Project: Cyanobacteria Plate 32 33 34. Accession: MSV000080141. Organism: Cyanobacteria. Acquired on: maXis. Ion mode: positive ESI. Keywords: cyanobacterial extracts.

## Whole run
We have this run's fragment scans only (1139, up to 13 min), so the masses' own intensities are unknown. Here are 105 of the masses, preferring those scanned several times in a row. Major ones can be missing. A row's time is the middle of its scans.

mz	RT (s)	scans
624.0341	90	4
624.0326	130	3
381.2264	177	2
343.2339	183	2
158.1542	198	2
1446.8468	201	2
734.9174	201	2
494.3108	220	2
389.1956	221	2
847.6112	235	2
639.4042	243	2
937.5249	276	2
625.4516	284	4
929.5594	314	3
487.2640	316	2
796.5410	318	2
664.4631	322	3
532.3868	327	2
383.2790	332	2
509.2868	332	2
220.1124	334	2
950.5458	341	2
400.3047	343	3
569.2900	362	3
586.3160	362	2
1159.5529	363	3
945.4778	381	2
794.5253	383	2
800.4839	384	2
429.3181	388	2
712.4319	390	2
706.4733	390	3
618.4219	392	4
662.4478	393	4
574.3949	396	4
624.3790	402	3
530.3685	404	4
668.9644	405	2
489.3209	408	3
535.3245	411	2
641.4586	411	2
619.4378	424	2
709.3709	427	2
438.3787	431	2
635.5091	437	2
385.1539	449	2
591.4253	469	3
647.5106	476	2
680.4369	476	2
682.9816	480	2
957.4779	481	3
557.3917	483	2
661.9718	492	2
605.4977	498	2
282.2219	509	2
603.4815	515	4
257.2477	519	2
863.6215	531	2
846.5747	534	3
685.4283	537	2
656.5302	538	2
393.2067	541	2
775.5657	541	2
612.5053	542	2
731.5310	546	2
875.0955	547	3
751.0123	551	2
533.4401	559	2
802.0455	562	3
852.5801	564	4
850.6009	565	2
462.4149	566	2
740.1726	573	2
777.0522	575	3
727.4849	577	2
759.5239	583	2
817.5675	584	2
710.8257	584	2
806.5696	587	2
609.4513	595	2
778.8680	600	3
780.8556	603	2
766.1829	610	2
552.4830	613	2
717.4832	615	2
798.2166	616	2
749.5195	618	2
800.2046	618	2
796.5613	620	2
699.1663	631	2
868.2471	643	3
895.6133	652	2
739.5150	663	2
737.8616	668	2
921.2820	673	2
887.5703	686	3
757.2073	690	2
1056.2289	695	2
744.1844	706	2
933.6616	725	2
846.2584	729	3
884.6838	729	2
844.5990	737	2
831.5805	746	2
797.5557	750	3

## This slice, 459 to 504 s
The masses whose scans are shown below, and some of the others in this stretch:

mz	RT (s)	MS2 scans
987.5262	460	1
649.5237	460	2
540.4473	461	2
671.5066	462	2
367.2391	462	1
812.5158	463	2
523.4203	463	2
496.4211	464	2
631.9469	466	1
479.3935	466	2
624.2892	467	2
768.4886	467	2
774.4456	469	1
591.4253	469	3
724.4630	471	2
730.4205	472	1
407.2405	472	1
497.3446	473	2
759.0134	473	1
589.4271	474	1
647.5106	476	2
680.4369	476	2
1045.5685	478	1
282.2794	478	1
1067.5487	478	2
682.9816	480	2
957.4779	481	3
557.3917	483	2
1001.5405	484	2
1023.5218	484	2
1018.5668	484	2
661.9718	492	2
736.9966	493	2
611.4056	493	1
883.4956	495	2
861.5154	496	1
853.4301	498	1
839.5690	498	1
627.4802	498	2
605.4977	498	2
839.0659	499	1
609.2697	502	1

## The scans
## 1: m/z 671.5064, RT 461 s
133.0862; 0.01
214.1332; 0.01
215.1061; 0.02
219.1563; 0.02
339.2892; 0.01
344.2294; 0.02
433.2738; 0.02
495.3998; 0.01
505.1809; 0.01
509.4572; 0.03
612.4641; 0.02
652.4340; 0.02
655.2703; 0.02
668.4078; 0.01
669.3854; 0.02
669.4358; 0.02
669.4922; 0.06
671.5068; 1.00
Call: The ion is C36H72NaO9+. This ion alone may not settle the call.

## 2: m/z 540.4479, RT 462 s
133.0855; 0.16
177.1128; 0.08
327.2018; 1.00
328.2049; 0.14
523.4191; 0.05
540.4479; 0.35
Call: C28H62NO8+; most likely C28H58O8 as [M+NH4]+. No structure assigned. A better scan would help confirm this.
Peaks: 327.2018 C14H31O8+ | 523.4191 C28H59O8+ (NH3 lost) | 540.4479 precursor
Chance of each structure for C28H58O8 [M+NH4]+: CCCCCCCCCCCCCCOCCOCCOCCOCCOCCOCCOCCO 0.19 | CCCCCCCCCCCCC(C)OCCOCCOCCOCCOCCOCCOCCO (in silico) 0.04 | none of these 0.77

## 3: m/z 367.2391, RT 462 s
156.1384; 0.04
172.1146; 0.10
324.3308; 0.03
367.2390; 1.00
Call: Best ion formula, uncertain: C23H31N2O2+.

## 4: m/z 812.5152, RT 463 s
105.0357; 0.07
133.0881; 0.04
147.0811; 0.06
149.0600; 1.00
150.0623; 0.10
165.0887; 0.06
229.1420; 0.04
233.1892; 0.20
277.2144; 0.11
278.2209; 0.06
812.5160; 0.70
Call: [M+NH4]+ of C43H70O13; best candidate, uncertain: CCCCCCCCc1ccc(OCCOCCOCCOCCOCCOCCOCCOCCOCCOCCOCCOC(=O)c2ccccc2)cc1.
Peaks: 147.0811 C10H11O+ | 149.0600 C9H9O2+ | 229.1420 C12H21O4+ | 233.1892 C16H25O+ | 277.2144 C18H29O2+ | 812.5160 precursor
Chance of each structure for C43H70O13 [M+NH4]+: CCCCCCCCc1ccc(OCCOCCOCCOCCOCCOCCOCCOCCOCCOCCOCCOC(=O)c2ccccc2)cc1 0.60 | CC(C)(C)CC(C)(C)c1ccc(OCCOCCOCCOCCOCCOCCOCCOCCOCCOCCOCCOC(=O)c2ccccc2)cc1 (in silico) 0.03 | none of these 0.37

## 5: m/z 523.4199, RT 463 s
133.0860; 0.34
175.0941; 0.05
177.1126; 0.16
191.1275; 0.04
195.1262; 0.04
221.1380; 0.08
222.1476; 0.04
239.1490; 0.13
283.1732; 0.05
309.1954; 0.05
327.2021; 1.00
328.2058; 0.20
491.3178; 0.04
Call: Comes out with scan 2, and together they fit one molecule, C28H58O8, as [M+NH4]+ there and [M+H]+ here. The ion is then C28H59O8+.
Peaks: 191.1275 C9H19O4+ | 239.1490 C10H23O6+ | 283.1732 C12H27O7+ | 327.2021 C14H31O8+

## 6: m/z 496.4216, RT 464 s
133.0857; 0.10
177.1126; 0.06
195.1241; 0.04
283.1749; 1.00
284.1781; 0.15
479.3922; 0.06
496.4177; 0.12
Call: C26H58NO7+; most likely C26H54O7 as [M+NH4]+. No structure assigned.
Peaks: 283.1749 C12H27O7+ | 479.3922 C26H55O7+ (NH3 lost) | 496.4177 precursor
Chance of each structure for C26H54O7 [M+NH4]+: 3,6,9,12,15,18-Hexaoxadotriacontan-1-ol, CCCCCCCCCCCCCCOCCOCCOCCOCCOCCOCCO 0.28 | CCCCCCCCCCCCC(C)OCCOCCOCCOCCOCCOCCO (in silico) 0.05 | none of these 0.67

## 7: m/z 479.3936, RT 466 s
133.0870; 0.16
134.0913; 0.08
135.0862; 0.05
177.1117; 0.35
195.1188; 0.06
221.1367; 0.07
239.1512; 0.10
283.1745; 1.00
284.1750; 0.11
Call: Appears at about the same time as scan 6, and the two masses fit one molecule, C26H54O7, as [M+NH4]+ there and [M+H]+ here. The ion is then C26H55O7+.
Peaks: 283.1745 C12H27O7+

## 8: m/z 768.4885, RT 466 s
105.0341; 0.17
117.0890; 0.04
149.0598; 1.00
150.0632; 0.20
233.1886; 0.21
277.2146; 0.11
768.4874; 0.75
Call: C41H70NO12+; most likely C41H66O12 as [M+NH4]+. No structure assigned. Likely class: Benzene and substituted derivatives.
Peaks: 105.0341 C7H5O+ | 149.0598 C9H9O2+ | 233.1886 C16H25O+ | 277.2146 C18H29O2+ | 768.4874 precursor
Chance of each structure for C41H66O12 [M+NH4]+: CCCCCCCCc1ccc(OCCOCCOCCOCCOCCOCCOCCOCCOCCOCCOC(=O)c2ccccc2)cc1 0.46 | CC(C)(C)CC(C)(C)c1ccc(OCCOCCOCCOCCOCCOCCOCCOCCOCCOCCOC(=O)c2ccccc2)cc1 (in silico) 0.07 | none of these 0.47

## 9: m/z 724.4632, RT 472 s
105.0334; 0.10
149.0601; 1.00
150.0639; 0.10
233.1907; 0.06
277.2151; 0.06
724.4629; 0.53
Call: C39H66NO11+; most likely C39H62O11 as [M+NH4]+. No structure assigned. Likely class: Benzene and substituted derivatives.
Peaks: 105.0334 C7H5O+ | 149.0601 C9H9O2+ | 233.1907 C16H25O+ | 277.2151 C18H29O2+ | 724.4629 precursor
Chance of each structure for C39H62O11 [M+NH4]+: CCCCCCCCc1ccc(OCCOCCOCCOCCOCCOCCOCCOCCOCCOC(=O)c2ccccc2)cc1 0.43 | CC(C)(C)CC(C)(C)c1ccc(OCCOCCOCCOCCOCCOCCOCCOCCOCCOC(=O)c2ccccc2)cc1 (in silico) 0.08 | none of these 0.49

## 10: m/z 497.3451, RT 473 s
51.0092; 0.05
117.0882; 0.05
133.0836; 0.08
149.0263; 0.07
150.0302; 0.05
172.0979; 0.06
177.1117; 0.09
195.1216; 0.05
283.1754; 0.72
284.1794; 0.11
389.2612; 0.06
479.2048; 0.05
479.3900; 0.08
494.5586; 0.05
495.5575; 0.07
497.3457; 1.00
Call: C26H50NaO7+; most likely C26H50O7 as [M+Na]+. No structure assigned. This ion alone may not settle the call.
Peaks: 195.1216 C8H19O5+ | 283.1754 C12H27O7+ | 497.3457 precursor

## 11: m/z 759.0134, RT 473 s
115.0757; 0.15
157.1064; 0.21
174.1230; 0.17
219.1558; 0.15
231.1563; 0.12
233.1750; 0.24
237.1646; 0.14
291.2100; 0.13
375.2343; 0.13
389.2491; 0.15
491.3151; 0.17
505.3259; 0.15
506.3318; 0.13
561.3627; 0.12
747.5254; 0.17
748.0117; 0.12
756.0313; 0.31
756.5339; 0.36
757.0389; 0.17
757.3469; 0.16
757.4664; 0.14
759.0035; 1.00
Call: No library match. No formula scored well. Low-mass fragments fit 174.1230 C7H16N3O2+, 115.0757 C6H11O2+.

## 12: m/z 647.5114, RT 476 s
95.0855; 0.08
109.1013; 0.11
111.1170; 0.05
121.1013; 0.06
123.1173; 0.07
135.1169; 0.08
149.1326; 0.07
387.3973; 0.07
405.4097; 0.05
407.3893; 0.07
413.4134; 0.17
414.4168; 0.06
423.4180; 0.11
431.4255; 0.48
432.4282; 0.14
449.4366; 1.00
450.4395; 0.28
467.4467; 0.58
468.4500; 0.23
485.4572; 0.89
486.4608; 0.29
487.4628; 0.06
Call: C36H71O9+; most likely C36H70O9 as [M+H]+. No structure assigned. Likely class: Fatty Acyls.
Peaks: 95.0855 C7H11+ | 109.1013 C8H13+ | 111.1170 C8H15+ | 121.1013 C9H13+ | 123.1173 C9H15+ | 135.1169 C10H15+ | 149.1326 C11H17+ | 405.4097 C28H53O+ | 407.3893 C27H51O2+ | 423.4180 C28H55O2+ | 449.4366 C30H57O2+ | 467.4467 C30H59O3+ | 485.4572 C30H61O4+

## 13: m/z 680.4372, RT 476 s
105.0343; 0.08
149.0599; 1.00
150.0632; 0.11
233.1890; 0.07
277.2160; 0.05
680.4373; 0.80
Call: [M+NH4]+ of C37H58O10; best candidate, uncertain: CCCCCCCCc1ccc(OCCOCCOCCOCCOCCOCCOCCOCCOC(=O)c2ccccc2)cc1.
Peaks: 105.0343 C7H5O+ | 149.0599 C9H9O2+ | 233.1890 C16H25O+ | 277.2160 C18H29O2+ | 680.4373 precursor
Chance of each structure for C37H58O10 [M+NH4]+: CCCCCCCCc1ccc(OCCOCCOCCOCCOCCOCCOCCOCCOC(=O)c2ccccc2)cc1 0.66 | none of these 0.34

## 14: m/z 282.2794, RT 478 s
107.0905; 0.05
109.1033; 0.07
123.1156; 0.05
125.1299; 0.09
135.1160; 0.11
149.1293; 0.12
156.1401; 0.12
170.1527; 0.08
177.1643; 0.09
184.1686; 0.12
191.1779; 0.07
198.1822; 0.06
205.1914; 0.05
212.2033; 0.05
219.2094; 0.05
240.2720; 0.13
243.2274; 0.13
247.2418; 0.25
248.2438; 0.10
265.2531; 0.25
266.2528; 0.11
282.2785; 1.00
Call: Probably FA 18:1 amide, C18H35NO, as [M+H]+.

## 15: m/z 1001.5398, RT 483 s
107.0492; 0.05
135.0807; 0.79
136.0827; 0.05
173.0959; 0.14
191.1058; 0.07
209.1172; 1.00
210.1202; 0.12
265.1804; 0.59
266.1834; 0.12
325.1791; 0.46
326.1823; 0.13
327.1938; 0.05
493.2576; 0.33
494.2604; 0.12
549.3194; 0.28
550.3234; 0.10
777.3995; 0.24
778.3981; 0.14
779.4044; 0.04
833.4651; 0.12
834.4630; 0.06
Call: Best ion formula, uncertain: C61H77O12+.
Peaks: 107.0492 C7H7O+ | 135.0807 C9H11O+ | 173.0959 C12H13O+ | 191.1058 C12H15O2+ | 209.1172 C12H17O3+ | 265.1804 C16H25O3+ | 325.1791 C21H25O3+ | 327.1938 C21H27O3+ | 493.2576 C30H37O6+ | 777.3995 C48H57O9+ | 833.4651 C52H65O9+

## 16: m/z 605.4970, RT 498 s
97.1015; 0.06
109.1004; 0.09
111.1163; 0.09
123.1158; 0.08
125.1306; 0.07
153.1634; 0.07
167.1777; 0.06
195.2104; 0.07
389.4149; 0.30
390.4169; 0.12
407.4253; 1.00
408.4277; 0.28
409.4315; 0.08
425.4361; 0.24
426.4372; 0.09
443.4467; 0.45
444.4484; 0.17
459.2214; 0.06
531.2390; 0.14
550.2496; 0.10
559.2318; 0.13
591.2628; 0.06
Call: C34H69O8+; most likely C34H68O8 as [M+H]+. No structure assigned.
Peaks: 97.1015 C7H13+ | 109.1004 C8H13+ | 111.1163 C8H15+ | 123.1158 C9H15+ | 153.1634 C11H21+ | 195.2104 C14H27+ | 407.4253 C28H55O+ | 425.4361 C28H57O2+ | 443.4467 C28H59O3+
Chance of each structure for C34H68O8 [M+H]+: CC(O)CCCCCCCCCCCCCCCCCCCCCCCC(O)CCOC1OC(CO)C(O)C(O)C1O 0.26 | none of these 0.74

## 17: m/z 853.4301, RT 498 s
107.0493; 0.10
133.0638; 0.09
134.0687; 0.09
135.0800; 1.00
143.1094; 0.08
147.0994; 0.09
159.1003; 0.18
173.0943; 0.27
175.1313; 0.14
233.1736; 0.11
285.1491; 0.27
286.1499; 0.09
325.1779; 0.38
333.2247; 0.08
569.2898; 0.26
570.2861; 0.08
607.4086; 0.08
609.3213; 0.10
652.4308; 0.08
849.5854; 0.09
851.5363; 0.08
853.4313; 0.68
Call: Best ion formula, uncertain: C54H61O9+.
Peaks: 107.0493 C7H7O+ | 133.0638 C9H9O+ | 135.0800 C9H11O+ | 233.1736 C12H25O4+ | 285.1491 C18H21O3+ | 325.1779 C21H25O3+ | 333.2247 C17H33O6+ | 569.2898 C36H41O6+ | 609.3213 C39H45O6+ | 853.4313 precursor
Chance of each structure for C54H60O9 [M+H]+: CC1(C)c2ccc(cc2)OCC(O)COc2ccc(cc2)C(C)(C)c2ccc(cc2)OCC(O)COc2ccc(cc2)C(C)(C)c2ccc(cc2)OCC(O)COc2ccc1cc2 0.21 | C=C(C)c1ccc(OCC(O)COc2ccc(C(C)(C)c3ccc(OCC(O)COc4ccc(C(C)(C)c5ccc(OCC(O)COc6ccccc6)cc5)cc4)cc3)cc2)cc1 (in silico) 0.05 | CC(C)(c1ccc(O)cc1)c1ccc(OCC(O)COc2ccc(C(C)(C)c3ccc(OCC(O)COc4ccc(C(C)(C)c5ccc(OCC6CO6)cc5)cc4)cc3)cc2)cc1 (in silico) 0.04 | none of these 0.70

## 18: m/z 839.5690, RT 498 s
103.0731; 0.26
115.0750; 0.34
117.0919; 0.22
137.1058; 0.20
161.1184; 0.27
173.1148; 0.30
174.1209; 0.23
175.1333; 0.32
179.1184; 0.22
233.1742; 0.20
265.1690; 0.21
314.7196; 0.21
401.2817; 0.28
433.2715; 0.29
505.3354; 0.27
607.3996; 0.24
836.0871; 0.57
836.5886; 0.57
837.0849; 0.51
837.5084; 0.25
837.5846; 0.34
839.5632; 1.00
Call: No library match. No formula scored well. Low-mass fragments fit 117.0919 C6H13O2+.

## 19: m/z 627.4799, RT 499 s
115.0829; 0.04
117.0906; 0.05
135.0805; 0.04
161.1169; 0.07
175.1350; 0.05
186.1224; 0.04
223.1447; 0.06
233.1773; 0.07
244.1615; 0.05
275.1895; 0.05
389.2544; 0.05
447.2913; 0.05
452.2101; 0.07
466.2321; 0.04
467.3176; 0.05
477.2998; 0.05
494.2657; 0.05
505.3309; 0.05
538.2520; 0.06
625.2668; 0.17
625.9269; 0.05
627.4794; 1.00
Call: Elutes with scan 16, and the two masses fit one molecule, C34H68O8, as [M+H]+ there and [M+Na]+ here. So this ion is probably C34H68NaO8+.

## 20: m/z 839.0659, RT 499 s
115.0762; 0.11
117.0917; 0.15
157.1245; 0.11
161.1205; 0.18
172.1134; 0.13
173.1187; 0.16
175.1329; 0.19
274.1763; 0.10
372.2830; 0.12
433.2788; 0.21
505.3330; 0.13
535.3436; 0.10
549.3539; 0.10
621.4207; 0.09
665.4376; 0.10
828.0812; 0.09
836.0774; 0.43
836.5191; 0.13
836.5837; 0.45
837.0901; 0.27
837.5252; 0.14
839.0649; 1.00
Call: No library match. No formula scored well. Low-mass fragments fit 117.0917 C6H13O2+, 115.0762 C6H11O2+.

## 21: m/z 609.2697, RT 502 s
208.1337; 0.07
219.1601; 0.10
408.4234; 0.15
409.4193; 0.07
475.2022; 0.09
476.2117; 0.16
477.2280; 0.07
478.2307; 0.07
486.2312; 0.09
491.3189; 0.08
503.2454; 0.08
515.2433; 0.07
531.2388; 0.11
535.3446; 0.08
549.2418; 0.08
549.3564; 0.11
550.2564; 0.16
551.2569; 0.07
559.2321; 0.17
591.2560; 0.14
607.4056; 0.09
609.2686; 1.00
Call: Best ion formula, uncertain: C35H37N4O6+. Likely class: Tetrapyrroles and derivatives.
Peaks: 208.1337 C12H18NO2+ | 475.2022 C31H27N2O3+ | 476.2117 C34H26N3+ | 477.2280 C30H29N4O2+ | 486.2312 C33H30N2O2+• | 531.2388 C33H31N4O3+ (C2H6O3 lost) | 549.2418 C34H33N2O5+ (CH4N2O lost) | 559.2321 C34H31N4O4+ | 591.2560 C35H35N4O5+ (H2O lost) | 609.2686 precursor

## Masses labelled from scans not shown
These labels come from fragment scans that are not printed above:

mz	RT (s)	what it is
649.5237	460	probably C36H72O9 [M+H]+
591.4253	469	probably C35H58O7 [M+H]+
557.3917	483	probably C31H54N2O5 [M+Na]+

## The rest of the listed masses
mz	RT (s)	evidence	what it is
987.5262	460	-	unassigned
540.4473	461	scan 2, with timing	probably [M+NH4]+ of the molecule that gives 523.4203 (C28H58O8)
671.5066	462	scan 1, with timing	probably [M+Na]+ of the molecule that gives 649.5237 (C36H72O9)
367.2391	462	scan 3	tentatively C23H31N2O2+
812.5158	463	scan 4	tentatively CCCCCCCCc1ccc(OCCOCCOCCOCCOCCOCCOCCOCCOCCOCCOCCOC(=O)c2ccccc2)cc1, C43H70O13 [M+NH4]+, usually a lab contaminant
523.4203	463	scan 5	probably C28H58O8 [M+H]+
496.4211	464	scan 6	probably C26H54O7 [M+NH4]+, in a PEG-type series, so probably a contaminant
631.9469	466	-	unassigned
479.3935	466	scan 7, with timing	probably [M+H]+ of the molecule that gives 496.4211 (C26H54O7), in a PEG-type series, so probably a contaminant
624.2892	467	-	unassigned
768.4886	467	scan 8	probably C41H66O12 [M+NH4]+, in a PEG-type series, so probably a contaminant
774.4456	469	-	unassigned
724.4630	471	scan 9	probably C39H62O11 [M+NH4]+, in a PEG-type series, so probably a contaminant
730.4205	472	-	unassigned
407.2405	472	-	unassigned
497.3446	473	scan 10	probably C26H50O7 [M+Na]+
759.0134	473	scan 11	unassigned
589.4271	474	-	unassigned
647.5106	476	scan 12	probably C36H70O9 [M+H]+
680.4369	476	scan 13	tentatively CCCCCCCCc1ccc(OCCOCCOCCOCCOCCOCCOCCOCCOC(=O)c2ccccc2)cc1, C37H58O10 [M+NH4]+, usually a lab contaminant
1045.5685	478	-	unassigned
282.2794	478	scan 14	likely FA 18:1 amide, C18H35NO [M+H]+, usually a lab contaminant
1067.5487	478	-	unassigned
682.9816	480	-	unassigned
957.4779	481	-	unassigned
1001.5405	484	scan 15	tentatively C61H77O12+
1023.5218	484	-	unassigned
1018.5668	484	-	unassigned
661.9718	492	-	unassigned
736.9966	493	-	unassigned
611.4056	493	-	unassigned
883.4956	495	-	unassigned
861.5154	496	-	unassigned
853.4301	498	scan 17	tentatively C54H61O9+
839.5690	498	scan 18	unassigned
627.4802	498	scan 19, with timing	probably [M+Na]+ of the molecule that gives 605.4977 (C34H68O8)
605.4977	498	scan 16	probably C34H68O8 [M+H]+
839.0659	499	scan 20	unassigned
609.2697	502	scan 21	tentatively C35H37N4O6+

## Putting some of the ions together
- At 460 s, 2 masses probably come from one molecule, C36H72O9: 649.5237 [M+H]+ and 671.5066 [M+Na]+.
- At 463 s, 2 masses probably come from one molecule, C28H58O8: 523.4203 [M+H]+ and 540.4473 [M+NH4]+.
- At 464 s, 2 masses probably come from one molecule, C26H54O7, in a PEG-type series, so probably a contaminant: 496.4211 [M+NH4]+ and 479.3935 [M+H]+.
- At 498 s, 2 masses probably come from one molecule, C34H68O8: 605.4977 [M+H]+ and 627.4802 [M+Na]+.